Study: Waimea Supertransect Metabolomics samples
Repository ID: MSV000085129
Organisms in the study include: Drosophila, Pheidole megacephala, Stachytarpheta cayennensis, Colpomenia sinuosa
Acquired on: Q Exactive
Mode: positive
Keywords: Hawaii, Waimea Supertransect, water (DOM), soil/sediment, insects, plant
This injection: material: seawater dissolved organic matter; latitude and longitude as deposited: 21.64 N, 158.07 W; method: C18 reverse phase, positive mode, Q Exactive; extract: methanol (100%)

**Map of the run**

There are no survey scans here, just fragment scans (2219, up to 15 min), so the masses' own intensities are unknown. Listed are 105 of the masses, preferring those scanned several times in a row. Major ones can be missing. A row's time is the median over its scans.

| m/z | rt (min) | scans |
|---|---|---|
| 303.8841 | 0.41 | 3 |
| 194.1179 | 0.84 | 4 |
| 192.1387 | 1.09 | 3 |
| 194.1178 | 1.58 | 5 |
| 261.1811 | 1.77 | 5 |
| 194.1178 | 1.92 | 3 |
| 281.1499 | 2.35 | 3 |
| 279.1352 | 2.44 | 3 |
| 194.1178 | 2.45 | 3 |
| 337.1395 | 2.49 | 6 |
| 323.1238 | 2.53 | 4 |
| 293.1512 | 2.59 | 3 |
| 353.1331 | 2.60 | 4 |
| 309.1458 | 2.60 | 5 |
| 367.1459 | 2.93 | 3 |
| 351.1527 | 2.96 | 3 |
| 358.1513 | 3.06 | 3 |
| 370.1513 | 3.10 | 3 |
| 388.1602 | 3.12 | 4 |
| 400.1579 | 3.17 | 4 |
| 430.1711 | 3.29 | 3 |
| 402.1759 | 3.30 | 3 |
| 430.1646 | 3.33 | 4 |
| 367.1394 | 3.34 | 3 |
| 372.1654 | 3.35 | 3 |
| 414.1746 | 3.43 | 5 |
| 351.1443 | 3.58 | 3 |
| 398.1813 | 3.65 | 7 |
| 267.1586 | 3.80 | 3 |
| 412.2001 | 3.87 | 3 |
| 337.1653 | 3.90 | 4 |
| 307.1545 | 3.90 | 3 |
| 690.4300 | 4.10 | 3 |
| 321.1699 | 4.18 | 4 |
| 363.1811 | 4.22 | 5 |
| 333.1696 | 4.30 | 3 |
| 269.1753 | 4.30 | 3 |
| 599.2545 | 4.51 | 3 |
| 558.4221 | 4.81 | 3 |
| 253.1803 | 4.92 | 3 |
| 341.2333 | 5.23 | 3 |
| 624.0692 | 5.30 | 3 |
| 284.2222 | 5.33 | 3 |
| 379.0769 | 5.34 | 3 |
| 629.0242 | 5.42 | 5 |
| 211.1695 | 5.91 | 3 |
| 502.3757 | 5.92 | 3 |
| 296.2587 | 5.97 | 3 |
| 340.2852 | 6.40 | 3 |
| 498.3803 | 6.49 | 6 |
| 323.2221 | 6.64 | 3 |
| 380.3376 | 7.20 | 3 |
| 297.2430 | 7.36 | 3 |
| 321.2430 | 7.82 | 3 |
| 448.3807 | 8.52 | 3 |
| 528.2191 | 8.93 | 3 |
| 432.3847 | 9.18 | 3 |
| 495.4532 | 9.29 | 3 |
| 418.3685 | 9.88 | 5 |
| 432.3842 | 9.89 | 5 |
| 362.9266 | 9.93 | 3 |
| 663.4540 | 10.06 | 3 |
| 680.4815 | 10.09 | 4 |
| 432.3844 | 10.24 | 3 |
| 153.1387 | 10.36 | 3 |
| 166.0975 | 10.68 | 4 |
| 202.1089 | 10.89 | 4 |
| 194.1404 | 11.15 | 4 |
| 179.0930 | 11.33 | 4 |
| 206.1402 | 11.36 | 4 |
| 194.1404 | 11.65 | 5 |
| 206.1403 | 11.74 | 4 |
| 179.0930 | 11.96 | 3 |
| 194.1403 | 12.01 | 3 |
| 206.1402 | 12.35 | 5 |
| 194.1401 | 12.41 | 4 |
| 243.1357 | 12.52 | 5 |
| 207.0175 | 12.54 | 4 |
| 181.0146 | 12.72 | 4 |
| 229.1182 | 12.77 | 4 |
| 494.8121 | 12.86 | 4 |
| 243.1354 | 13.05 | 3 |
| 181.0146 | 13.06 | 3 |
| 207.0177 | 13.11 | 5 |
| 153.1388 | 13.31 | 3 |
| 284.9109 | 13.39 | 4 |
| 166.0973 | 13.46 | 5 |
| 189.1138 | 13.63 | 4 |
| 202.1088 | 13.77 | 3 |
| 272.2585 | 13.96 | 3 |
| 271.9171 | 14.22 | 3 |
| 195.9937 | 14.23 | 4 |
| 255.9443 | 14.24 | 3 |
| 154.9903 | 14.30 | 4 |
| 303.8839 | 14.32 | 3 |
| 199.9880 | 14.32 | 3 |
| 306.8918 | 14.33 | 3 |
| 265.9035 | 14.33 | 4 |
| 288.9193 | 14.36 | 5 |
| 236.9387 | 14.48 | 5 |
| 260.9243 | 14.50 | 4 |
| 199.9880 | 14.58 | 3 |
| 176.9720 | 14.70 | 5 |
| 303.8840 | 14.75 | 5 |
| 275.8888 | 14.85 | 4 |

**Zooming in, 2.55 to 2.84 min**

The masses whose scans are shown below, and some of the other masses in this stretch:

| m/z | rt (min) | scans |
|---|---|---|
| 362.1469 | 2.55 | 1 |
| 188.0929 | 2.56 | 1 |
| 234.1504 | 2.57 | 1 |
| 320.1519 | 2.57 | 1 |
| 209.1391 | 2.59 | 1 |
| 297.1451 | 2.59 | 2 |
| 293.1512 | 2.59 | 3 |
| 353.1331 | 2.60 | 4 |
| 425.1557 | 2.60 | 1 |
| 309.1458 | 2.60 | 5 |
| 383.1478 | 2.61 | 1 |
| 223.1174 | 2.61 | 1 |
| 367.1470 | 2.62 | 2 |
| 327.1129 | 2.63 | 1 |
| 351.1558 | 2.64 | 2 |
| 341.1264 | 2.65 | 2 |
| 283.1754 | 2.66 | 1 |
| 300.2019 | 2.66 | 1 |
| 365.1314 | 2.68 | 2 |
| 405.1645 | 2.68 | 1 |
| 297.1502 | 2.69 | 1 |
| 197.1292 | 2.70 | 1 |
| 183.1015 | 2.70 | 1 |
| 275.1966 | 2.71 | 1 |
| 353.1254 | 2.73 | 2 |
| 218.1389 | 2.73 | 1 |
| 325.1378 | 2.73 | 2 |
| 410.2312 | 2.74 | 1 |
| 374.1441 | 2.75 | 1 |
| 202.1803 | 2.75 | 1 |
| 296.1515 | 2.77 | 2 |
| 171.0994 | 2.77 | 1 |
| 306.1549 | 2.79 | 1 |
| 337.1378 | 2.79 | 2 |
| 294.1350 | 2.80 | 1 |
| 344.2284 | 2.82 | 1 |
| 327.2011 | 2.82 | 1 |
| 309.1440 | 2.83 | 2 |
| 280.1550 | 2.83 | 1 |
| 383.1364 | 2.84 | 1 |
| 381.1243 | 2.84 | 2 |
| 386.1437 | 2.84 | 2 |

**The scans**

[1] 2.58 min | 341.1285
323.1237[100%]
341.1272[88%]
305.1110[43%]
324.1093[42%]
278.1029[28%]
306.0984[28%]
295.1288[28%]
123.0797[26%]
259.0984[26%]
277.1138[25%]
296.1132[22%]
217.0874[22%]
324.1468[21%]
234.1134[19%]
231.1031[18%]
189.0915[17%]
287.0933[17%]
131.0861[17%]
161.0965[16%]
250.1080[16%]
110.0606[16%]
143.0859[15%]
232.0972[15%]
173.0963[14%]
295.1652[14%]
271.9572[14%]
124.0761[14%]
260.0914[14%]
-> Losses from the precursor: CH2O2 + H2O to 277.1138. Fragments with one fitting formula: 143.0859 C11H11+, 131.0861 C10H11+, 124.0761 C7H10NO+, 110.0606 C6H8NO+. Formula: undetermined. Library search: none.

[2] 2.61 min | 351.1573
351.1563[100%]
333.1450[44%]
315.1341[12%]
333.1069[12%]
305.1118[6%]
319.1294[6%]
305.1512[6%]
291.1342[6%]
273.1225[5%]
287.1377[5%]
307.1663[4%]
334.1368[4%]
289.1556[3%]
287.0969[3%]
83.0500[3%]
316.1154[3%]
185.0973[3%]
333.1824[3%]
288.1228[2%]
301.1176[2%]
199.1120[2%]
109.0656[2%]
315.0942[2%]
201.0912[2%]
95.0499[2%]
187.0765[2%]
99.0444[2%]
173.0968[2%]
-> Ion formula probably C17H23N2O6+.
Annotated peaks: m/z 351.1563 C17H23N2O6+ precursor; m/z 333.1450 C17H21N2O5+ (H2O lost); m/z 319.1294 C16H19N2O5+ (CH4O lost); m/z 315.1341 C17H19N2O4+ (2 H2O lost); m/z 307.1663 C16H23N2O4+ (CO2 lost); m/z 305.1512 C16H21N2O4+ (CH2O2 lost); m/z 291.1342 C15H19N2O4+ (C2H4O2 lost); m/z 289.1556 C16H21N2O3+ (CH2O3 lost); m/z 287.1377 C13H21NO6+•; m/z 273.1225 C12H19NO6+•; m/z 201.0912 C13H13O2+; m/z 199.1120 C14H15O+; m/z 187.0765 C12H11O2+; m/z 185.0973 C13H13O+; m/z 173.0968 C12H13O+; m/z 109.0656 C7H9O+; m/z 99.0444 C5H7O2+; m/z 95.0499 C6H7O+; m/z 83.0500 C5H7O+

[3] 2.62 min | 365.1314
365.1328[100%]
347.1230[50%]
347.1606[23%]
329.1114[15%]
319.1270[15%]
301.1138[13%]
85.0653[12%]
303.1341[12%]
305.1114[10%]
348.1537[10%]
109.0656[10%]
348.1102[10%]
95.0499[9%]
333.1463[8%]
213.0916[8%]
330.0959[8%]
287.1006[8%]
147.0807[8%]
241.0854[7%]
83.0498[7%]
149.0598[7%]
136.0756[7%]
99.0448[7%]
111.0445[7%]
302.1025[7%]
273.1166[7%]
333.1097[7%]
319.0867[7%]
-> Losses from the precursor: H2O to 347.1230, 2 H2O to 329.1114, CH2O2 to 319.1270, C2H4O2 to 305.1114. Fragments with one fitting formula: 111.0445 C6H7O2+, 109.0656 C7H9O+, 99.0448 C5H7O2+, 95.0499 C6H7O+, 85.0653 C5H9O+, 83.0498 C5H7O+. Formula: undetermined. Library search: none.

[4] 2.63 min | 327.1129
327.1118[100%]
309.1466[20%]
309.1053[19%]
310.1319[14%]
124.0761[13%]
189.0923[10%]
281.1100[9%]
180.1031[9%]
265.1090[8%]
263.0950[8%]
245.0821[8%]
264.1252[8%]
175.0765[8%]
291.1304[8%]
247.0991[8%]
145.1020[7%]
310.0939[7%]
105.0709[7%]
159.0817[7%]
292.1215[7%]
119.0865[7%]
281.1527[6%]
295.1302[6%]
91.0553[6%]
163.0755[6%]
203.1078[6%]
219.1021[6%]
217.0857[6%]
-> Fragments with one fitting formula: 145.1020 C11H13+, 124.0761 C7H10NO+, 119.0865 C9H11+, 105.0709 C8H9+. Formula: undetermined. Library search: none.

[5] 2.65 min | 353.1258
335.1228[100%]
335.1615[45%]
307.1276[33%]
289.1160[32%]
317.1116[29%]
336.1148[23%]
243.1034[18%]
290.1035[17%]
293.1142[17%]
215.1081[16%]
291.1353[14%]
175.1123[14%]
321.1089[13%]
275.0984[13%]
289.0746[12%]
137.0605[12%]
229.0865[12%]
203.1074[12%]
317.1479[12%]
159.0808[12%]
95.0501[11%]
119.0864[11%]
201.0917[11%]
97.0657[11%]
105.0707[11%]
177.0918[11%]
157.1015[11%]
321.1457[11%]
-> Probably not a sample metabolite as such: calcium adduct ion, CaC17H24NO3Na+.

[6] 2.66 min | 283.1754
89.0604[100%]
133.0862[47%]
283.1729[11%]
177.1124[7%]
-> Neutral formula C12H26O7 ([M+H]+); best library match Hexaethylene glycol, SMILES OCCOCCOCCOCCOCCOCCO. Class: Organic oxygen compounds / Organooxygen compounds.
Annotated peaks: m/z 177.1124 C8H17O4+ (piece *CCOCCOCCOCCO); m/z 133.0862 C6H13O3+ (piece *CCOCCOCCO); m/z 89.0604 C4H9O2+ (piece *CCOCCO)

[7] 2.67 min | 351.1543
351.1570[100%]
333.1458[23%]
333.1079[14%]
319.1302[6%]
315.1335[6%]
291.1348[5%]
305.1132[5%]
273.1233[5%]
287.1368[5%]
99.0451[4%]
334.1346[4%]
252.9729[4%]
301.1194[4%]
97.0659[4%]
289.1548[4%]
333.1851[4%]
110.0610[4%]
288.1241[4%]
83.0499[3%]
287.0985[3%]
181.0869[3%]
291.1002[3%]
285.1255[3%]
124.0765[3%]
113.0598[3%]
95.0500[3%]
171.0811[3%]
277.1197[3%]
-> Ion formula probably C17H23N2O6+.
Annotated peaks: m/z 351.1570 C17H23N2O6+ precursor; m/z 333.1458 C17H21N2O5+ (H2O lost); m/z 319.1302 C16H19N2O5+ (CH4O lost); m/z 301.1194 C16H17N2O4+; m/z 291.1348 C15H19N2O4+ (C2H4O2 lost); m/z 289.1548 C16H21N2O3+ (CH2O3 lost); m/z 288.1241 C16H18NO4+ (CH5NO2 lost); m/z 287.1368 C13H21NO6+•; m/z 285.1255 C16H17N2O3+; m/z 277.1197 C14H17N2O4+ (C3H6O2 lost); m/z 181.0869 C10H13O3+; m/z 171.0811 C12H11O+; m/z 124.0765 C7H10NO+; m/z 113.0598 C6H9O2+; m/z 110.0610 C6H8NO+; m/z 99.0451 C5H7O2+; m/z 97.0659 C6H9O+; m/z 95.0500 C6H7O+; m/z 83.0499 C5H7O+

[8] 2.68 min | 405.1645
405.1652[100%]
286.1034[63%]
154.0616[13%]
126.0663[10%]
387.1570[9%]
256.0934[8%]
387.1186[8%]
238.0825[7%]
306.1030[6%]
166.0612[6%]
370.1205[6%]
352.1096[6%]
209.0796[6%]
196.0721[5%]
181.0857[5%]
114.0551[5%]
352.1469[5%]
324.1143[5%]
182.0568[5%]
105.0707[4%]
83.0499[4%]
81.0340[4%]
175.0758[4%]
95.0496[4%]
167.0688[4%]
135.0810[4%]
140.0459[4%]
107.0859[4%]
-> Fragments with one fitting formula: 166.0612 C7H8N3O2+, 154.0616 C6H8N3O2+, 140.0459 C5H6N3O2+, 135.0810 C9H11O+, 126.0663 C5H8N3O+, 114.0551 C5H8NO2+, 107.0859 C8H11+, 105.0707 C8H9+, 95.0496 C6H7O+, 83.0499 C5H7O+, 81.0340 C5H5O+. Formula: undetermined. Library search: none.

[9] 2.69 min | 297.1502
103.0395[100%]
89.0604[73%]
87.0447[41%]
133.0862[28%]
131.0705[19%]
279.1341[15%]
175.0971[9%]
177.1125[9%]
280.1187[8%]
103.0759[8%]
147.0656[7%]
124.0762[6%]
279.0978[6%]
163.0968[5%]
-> Probably not a sample metabolite as such: magnesium adduct ion, MgC10H24N3O4Na+.

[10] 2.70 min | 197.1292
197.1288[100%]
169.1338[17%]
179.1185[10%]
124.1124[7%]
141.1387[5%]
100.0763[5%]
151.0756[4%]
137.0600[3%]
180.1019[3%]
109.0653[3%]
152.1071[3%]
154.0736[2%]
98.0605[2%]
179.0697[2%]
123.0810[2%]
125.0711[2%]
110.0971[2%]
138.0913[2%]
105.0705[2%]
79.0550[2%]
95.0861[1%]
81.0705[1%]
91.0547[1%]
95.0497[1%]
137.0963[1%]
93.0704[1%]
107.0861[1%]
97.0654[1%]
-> Ion formula probably C10H17N2O2+.
Annotated peaks: m/z 197.1288 C10H17N2O2+ precursor; m/z 180.1019 C10H14NO2+ (NH3 lost); m/z 179.1185 C10H15N2O+ (H2O lost); m/z 169.1338 C9H17N2O+ (CO lost); m/z 154.0736 C7H10N2O2+•; m/z 152.1071 C9H14NO+ (CH3NO lost); m/z 151.0756 C9H11O2+ (CH6N2 lost); m/z 141.1387 C8H17N2+ (C2O2 lost); m/z 138.0913 C8H12NO+ (C2H5NO lost); m/z 137.0963 C9H13O+ (CH4N2O lost); m/z 137.0600 C8H9O2+ (C2H8N2 lost); m/z 125.0711 C6H9N2O+ (C4H8O lost); m/z 124.1124 C8H14N+ (C2H3NO2 lost); m/z 123.0810 C8H11O+ (C2H6N2O lost); m/z 110.0971 C7H12N+ (C3H5NO2 lost); m/z 109.0653 C7H9O+ (C3H8N2O lost); m/z 107.0861 C8H11+ (C2H6N2O2 lost); m/z 105.0705 C8H9+ (C2H8N2O2 lost); m/z 100.0763 C5H10NO+ (C5H7NO lost); m/z 98.0605 C5H8NO+ (C5H9NO lost); m/z 97.0654 C6H9O+; m/z 95.0861 C7H11+; m/z 95.0497 C6H7O+; m/z 93.0704 C7H9+; m/z 91.0547 C7H7+; m/z 81.0705 C6H9+; m/z 79.0550 C6H7+

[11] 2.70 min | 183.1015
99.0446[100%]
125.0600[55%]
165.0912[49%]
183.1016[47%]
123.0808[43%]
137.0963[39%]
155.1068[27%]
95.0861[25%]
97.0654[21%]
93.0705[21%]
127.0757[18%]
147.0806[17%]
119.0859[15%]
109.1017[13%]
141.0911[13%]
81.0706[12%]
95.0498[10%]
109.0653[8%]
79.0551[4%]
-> Ion formula C10H15O3+; adduct and structure open.
Annotated peaks: m/z 183.1016 C10H15O3+ precursor; m/z 165.0912 C10H13O2+ (H2O lost); m/z 155.1068 C9H15O2+ (CO lost); m/z 147.0806 C10H11O+ (2 H2O lost); m/z 141.0911 C8H13O2+ (C2H2O lost); m/z 137.0963 C9H13O+ (CH2O2 lost); m/z 127.0757 C7H11O2+ (C3H4O lost); m/z 125.0600 C7H9O2+ (C3H6O lost); m/z 123.0808 C8H11O+ (C2H4O2 lost); m/z 119.0859 C9H11+ (CH2O2 + H2O lost); m/z 109.1017 C8H13+ (C2H2O3 lost); m/z 109.0653 C7H9O+ (C3H6O2 lost); m/z 99.0446 C5H7O2+ (C5H8O lost); m/z 97.0654 C6H9O+ (C4H6O2 lost); m/z 95.0861 C7H11+ (C3H4O3 lost); m/z 95.0498 C6H7O+ (C4H8O2 lost); m/z 93.0705 C7H9+ (C3H6O3 lost); m/z 81.0706 C6H9+; m/z 79.0551 C6H7+

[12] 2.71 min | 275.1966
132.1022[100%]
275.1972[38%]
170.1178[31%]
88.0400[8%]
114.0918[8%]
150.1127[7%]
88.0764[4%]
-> [M+H]+ of C13H26N2O4; best candidate, uncertain: 2-[bis(2-hydroxyethyl)amino]ethyl N-cyclohexylcarbamate, O=C(NC1CCCCC1)OCCN(CCO)CCO.
Annotated peaks: m/z 275.1972 C13H27N2O4+ precursor; m/z 170.1178 C9H16NO2+; m/z 150.1127 C6H16NO3+; m/z 132.1022 C6H14NO2+; m/z 114.0918 C6H12NO+; m/z 88.0764 C4H10NO+; m/z 88.0400 C3H6NO2+
Ranked candidates for C13H26N2O4 [M+H]+: 2-[bis(2-hydroxyethyl)amino]ethyl N-cyclohexylcarbamate, O=C(NC1CCCCC1)OCCN(CCO)CCO (0.68); something else (0.32)

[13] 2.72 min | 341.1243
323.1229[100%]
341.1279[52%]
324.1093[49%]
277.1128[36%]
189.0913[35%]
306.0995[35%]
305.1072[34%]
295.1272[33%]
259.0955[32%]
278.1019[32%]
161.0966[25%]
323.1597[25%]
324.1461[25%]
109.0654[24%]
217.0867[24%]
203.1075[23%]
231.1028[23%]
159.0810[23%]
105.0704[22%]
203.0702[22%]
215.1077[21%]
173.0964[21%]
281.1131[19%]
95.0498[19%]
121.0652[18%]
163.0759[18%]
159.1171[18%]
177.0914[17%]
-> Ion C16H21O8+, likely [M+H]+ of C16H20O8; structure open. This scan alone may not settle the call.
Annotated peaks: m/z 341.1279 C16H21O8+ precursor; m/z 231.1028 C14H15O3+; m/z 217.0867 C13H13O3+; m/z 215.1077 C14H15O2+; m/z 203.1075 C13H15O2+; m/z 203.0702 C12H11O3+; m/z 189.0913 C12H13O2+; m/z 177.0914 C11H13O2+; m/z 173.0964 C12H13O+; m/z 163.0759 C10H11O2+; m/z 161.0966 C11H13O+; m/z 159.1171 C12H15+; m/z 159.0810 C11H11O+; m/z 121.0652 C8H9O+; m/z 109.0654 C7H9O+; m/z 105.0704 C8H9+; m/z 95.0498 C6H7O+

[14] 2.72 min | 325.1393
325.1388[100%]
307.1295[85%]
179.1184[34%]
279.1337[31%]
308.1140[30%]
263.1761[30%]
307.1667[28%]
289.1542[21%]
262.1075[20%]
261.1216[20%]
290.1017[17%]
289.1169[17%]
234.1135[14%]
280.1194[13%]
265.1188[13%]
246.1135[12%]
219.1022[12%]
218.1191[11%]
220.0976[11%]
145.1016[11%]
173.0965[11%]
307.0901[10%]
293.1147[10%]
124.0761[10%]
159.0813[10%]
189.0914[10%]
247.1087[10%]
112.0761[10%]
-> Losses from the precursor: NH3 to 308.1140, H2O to 307.1295, CH3NO to 280.1194, CH2O2 to 279.1337. Fragments with one fitting formula: 145.1016 C11H13+, 124.0761 C7H10NO+, 112.0761 C6H10NO+. Formula: undetermined. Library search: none.

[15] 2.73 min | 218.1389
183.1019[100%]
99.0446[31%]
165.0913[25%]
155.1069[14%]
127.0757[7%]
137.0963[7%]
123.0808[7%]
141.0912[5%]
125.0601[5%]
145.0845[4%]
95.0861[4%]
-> Ion C10H20NO4+, likely [M+NH4]+ of C10H16O4; structure open.
Annotated peaks: m/z 183.1019 C10H15O3+ (H2O + NH3 lost); m/z 165.0913 C10H13O2+ (2 H2O + NH3 lost); m/z 155.1069 C9H15O2+ (CH5NO2 lost); m/z 141.0912 C8H13O2+ (C2H7NO2 lost); m/z 137.0963 C9H13O+; m/z 127.0757 C7H11O2+ (C3H9NO2 lost); m/z 125.0601 C7H9O2+; m/z 123.0808 C8H11O+; m/z 99.0446 C5H7O2+; m/z 95.0861 C7H11+
Ranked candidates for C10H16O4 [M+NH4]+: 6,9-dioxo-decanoic acid, CC(=O)CCC(=O)CCCCC(=O)O (0.18); something else (0.82)

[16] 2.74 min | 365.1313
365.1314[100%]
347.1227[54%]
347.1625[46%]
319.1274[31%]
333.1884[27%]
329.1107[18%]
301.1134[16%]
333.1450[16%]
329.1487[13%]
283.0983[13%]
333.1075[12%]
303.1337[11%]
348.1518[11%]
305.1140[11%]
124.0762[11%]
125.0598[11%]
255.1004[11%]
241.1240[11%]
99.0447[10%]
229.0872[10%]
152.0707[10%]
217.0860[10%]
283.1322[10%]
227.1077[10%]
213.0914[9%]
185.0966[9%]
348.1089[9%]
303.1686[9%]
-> Ion formula probably C18H19F2N2O4+.
Annotated peaks: m/z 365.1314 C18H19F2N2O4+ precursor; m/z 347.1227 C18H17F2N2O3+ (H2O lost); m/z 329.1107 C18H15F2N2O2+ (2 H2O lost); m/z 319.1274 C17H17F2N2O2+ (CH2O2 lost); m/z 301.1134 C14H17F2NO4+•; m/z 283.0983 C17H15O4+ (CH4F2N2 lost); m/z 227.1077 C15H15O2+; m/z 217.0860 C13H13O3+; m/z 213.0914 C14H13O2+; m/z 185.0966 C13H13O+; m/z 152.0707 C8H10NO2+; m/z 125.0598 C7H9O2+; m/z 124.0762 C7H10NO+; m/z 99.0447 C5H7O2+

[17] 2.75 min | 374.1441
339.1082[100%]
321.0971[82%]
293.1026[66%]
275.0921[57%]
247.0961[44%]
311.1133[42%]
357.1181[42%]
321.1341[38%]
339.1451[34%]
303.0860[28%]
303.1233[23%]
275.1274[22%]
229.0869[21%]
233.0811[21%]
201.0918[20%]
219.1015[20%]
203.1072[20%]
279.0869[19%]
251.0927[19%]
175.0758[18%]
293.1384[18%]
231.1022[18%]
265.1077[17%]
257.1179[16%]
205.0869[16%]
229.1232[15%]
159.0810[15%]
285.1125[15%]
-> Ion C16H24NO9+, likely [M+NH4]+ of C16H20O9; structure open.
Annotated peaks: m/z 357.1181 C16H21O9+ (NH3 lost); m/z 339.1082 C16H19O8+ (H2O + NH3 lost); m/z 321.0971 C16H17O7+ (2 H2O + NH3 lost); m/z 311.1133 C15H19O7+ (CH5NO2 lost); m/z 293.1026 C15H17O6+; m/z 279.0869 C14H15O6+; m/z 275.0921 C15H15O5+; m/z 265.1077 C14H17O5+; m/z 251.0927 C13H15O5+; m/z 233.0811 C13H13O4+; m/z 231.1022 C14H15O3+; m/z 229.1232 C15H17O2+; m/z 229.0869 C14H13O3+; m/z 219.1015 C13H15O3+; m/z 205.0869 C12H13O3+; m/z 203.1072 C13H15O2+; m/z 201.0918 C13H13O2+; m/z 175.0758 C11H11O2+; m/z 159.0810 C11H11O+

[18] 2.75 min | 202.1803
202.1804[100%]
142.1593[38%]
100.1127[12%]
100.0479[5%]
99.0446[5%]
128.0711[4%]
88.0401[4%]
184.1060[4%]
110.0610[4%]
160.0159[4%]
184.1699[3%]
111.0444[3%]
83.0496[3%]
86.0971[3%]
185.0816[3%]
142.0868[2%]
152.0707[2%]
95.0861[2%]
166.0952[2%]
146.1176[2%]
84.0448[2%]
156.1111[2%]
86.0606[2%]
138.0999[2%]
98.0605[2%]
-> Ion C11H24NO2+, likely [M+H]+ of C11H23NO2; structure open.
Annotated peaks: m/z 202.1804 C11H24NO2+ precursor; m/z 184.1699 C11H22NO+ (H2O lost); m/z 146.1176 C7H16NO2+ (C4H8 lost); m/z 142.1593 C9H20N+ (C2H4O2 lost); m/z 100.1127 C6H14N+; m/z 99.0446 C5H7O2+; m/z 98.0605 C5H8NO+; m/z 95.0861 C7H11+; m/z 88.0401 C3H6NO2+; m/z 86.0971 C5H12N+; m/z 86.0606 C4H8NO+; m/z 84.0448 C4H6NO+; m/z 83.0496 C5H7O+

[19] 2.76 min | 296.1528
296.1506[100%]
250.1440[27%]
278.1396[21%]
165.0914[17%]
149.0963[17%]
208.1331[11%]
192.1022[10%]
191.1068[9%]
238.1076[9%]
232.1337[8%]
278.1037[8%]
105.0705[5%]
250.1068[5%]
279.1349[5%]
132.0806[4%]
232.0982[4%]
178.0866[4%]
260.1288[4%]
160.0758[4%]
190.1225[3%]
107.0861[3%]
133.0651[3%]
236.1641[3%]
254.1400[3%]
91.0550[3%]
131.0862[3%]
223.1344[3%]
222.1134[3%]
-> Fragments with one fitting formula: 131.0862 C10H11+, 107.0861 C8H11+, 105.0705 C8H9+, 91.0550 C7H7+. Formula: undetermined. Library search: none.

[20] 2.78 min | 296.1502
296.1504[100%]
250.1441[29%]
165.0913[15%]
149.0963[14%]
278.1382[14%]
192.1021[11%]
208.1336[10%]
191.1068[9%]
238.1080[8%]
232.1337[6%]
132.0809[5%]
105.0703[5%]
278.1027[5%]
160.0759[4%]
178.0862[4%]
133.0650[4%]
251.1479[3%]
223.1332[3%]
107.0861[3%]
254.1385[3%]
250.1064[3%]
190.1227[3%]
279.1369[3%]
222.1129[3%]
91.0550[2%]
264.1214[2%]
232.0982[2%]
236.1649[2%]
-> Ion C15H22NO5+, likely [M+H]+ of C15H21NO5; structure open.
Annotated peaks: m/z 296.1504 C15H22NO5+ precursor; m/z 250.1441 C14H20NO3+ (CH2O2 lost); m/z 238.1080 C12H16NO4+ (C3H6O lost); m/z 232.1337 C14H18NO2+ (CH2O2 + H2O lost); m/z 232.0982 C13H14NO3+; m/z 223.1332 C13H19O3+ (C2H3NO2 lost); m/z 222.1129 C12H16NO3+ (C3H6O2 lost); m/z 208.1336 C12H18NO2+ (C3H4O3 lost); m/z 192.1021 C11H14NO2+; m/z 191.1068 C12H15O2+; m/z 190.1227 C12H16NO+; m/z 178.0862 C10H12NO2+; m/z 165.0913 C10H13O2+; m/z 160.0759 C10H10NO+; m/z 149.0963 C10H13O+; m/z 133.0650 C9H9O+; m/z 132.0809 C9H10N+; m/z 107.0861 C8H11+; m/z 105.0703 C8H9+; m/z 91.0550 C7H7+

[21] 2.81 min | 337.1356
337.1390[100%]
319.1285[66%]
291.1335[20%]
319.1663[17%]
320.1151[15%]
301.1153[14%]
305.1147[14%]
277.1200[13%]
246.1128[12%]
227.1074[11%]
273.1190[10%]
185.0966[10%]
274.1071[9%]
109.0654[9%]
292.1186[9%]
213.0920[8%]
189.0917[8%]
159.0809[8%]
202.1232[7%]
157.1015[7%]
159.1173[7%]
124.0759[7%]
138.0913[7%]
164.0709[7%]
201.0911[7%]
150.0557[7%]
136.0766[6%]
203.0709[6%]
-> Losses from the precursor: 2 H2O to 301.1153. Fragments with one fitting formula: 159.1173 C12H15+, 157.1015 C12H13+, 136.0766 C8H10NO+, 124.0759 C7H10NO+, 109.0654 C7H9O+. Formula: undetermined. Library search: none.

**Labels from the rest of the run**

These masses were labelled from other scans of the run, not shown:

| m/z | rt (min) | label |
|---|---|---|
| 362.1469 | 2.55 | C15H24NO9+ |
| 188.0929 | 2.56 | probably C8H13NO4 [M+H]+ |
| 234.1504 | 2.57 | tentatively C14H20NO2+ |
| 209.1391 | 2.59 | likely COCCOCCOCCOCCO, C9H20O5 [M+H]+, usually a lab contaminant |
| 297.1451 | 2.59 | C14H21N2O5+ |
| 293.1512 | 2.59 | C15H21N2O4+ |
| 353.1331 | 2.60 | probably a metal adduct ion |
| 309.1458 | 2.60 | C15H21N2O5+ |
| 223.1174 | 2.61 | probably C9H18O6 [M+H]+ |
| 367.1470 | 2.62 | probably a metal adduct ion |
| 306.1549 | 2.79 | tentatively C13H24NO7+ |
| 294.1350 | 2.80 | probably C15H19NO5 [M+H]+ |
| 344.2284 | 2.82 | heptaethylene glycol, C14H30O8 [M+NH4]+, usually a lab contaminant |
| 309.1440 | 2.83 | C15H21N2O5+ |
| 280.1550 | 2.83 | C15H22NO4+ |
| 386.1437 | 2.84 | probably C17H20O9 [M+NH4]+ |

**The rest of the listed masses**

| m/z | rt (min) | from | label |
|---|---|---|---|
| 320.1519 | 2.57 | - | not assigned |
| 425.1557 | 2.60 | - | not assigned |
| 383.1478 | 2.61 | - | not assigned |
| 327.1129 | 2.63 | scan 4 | not assigned |
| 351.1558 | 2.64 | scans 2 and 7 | tentatively C17H23N2O6+ |
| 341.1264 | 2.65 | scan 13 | probably C16H20O8 [M+H]+ |
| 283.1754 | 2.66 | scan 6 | putatively Hexaethylene glycol, C12H26O7 [M+H]+, usually a lab contaminant |
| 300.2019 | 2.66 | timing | probably [M+NH4]+ of the molecule that gives 283.1754 (putatively Hexaethylene glycol), usually a lab contaminant |
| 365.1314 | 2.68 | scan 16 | tentatively C18H19F2N2O4+ |
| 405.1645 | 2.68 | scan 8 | not assigned |
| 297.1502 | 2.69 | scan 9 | probably a magnesium adduct ion |
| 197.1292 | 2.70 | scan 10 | tentatively C10H17N2O2+ |
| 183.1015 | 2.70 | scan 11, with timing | probably [M+H-H2O]+ of the molecule that gives 218.1389 (C10H16O4) |
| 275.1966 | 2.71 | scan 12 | tentatively 2-[bis(2-hydroxyethyl)amino]ethyl N-cyclohexylcarbamate, C13H26N2O4 [M+H]+, usually a lab contaminant |
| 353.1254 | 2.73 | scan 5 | probably a calcium adduct ion |
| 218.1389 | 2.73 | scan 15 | probably C10H16O4 [M+NH4]+ |
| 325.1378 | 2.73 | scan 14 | not assigned |
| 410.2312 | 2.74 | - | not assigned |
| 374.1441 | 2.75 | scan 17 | probably C16H20O9 [M+NH4]+ |
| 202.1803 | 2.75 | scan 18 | probably C11H23NO2 [M+H]+ |
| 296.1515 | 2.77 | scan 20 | probably C15H21NO5 [M+H]+ |
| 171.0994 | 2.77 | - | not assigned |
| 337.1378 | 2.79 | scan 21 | not assigned |
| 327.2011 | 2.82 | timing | probably [M+H]+ of the molecule that gives 344.2284 (heptaethylene glycol), usually a lab contaminant |
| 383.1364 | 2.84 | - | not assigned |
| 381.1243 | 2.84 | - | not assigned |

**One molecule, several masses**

- At 2.66 min, 2 masses probably come from one molecule, putatively Hexaethylene glycol (C12H26O7), usually a lab contaminant: 283.1754 [M+H]+ and 300.2019 [M+NH4]+.
- At 2.73 min, 2 masses probably come from one molecule, C10H16O4: 218.1389 [M+NH4]+ and 183.1015 [M+H-H2O]+.
- At 2.82 min, 2 masses probably come from one molecule, heptaethylene glycol (C14H30O8), usually a lab contaminant: 344.2284 [M+NH4]+ and 327.2011 [M+H]+.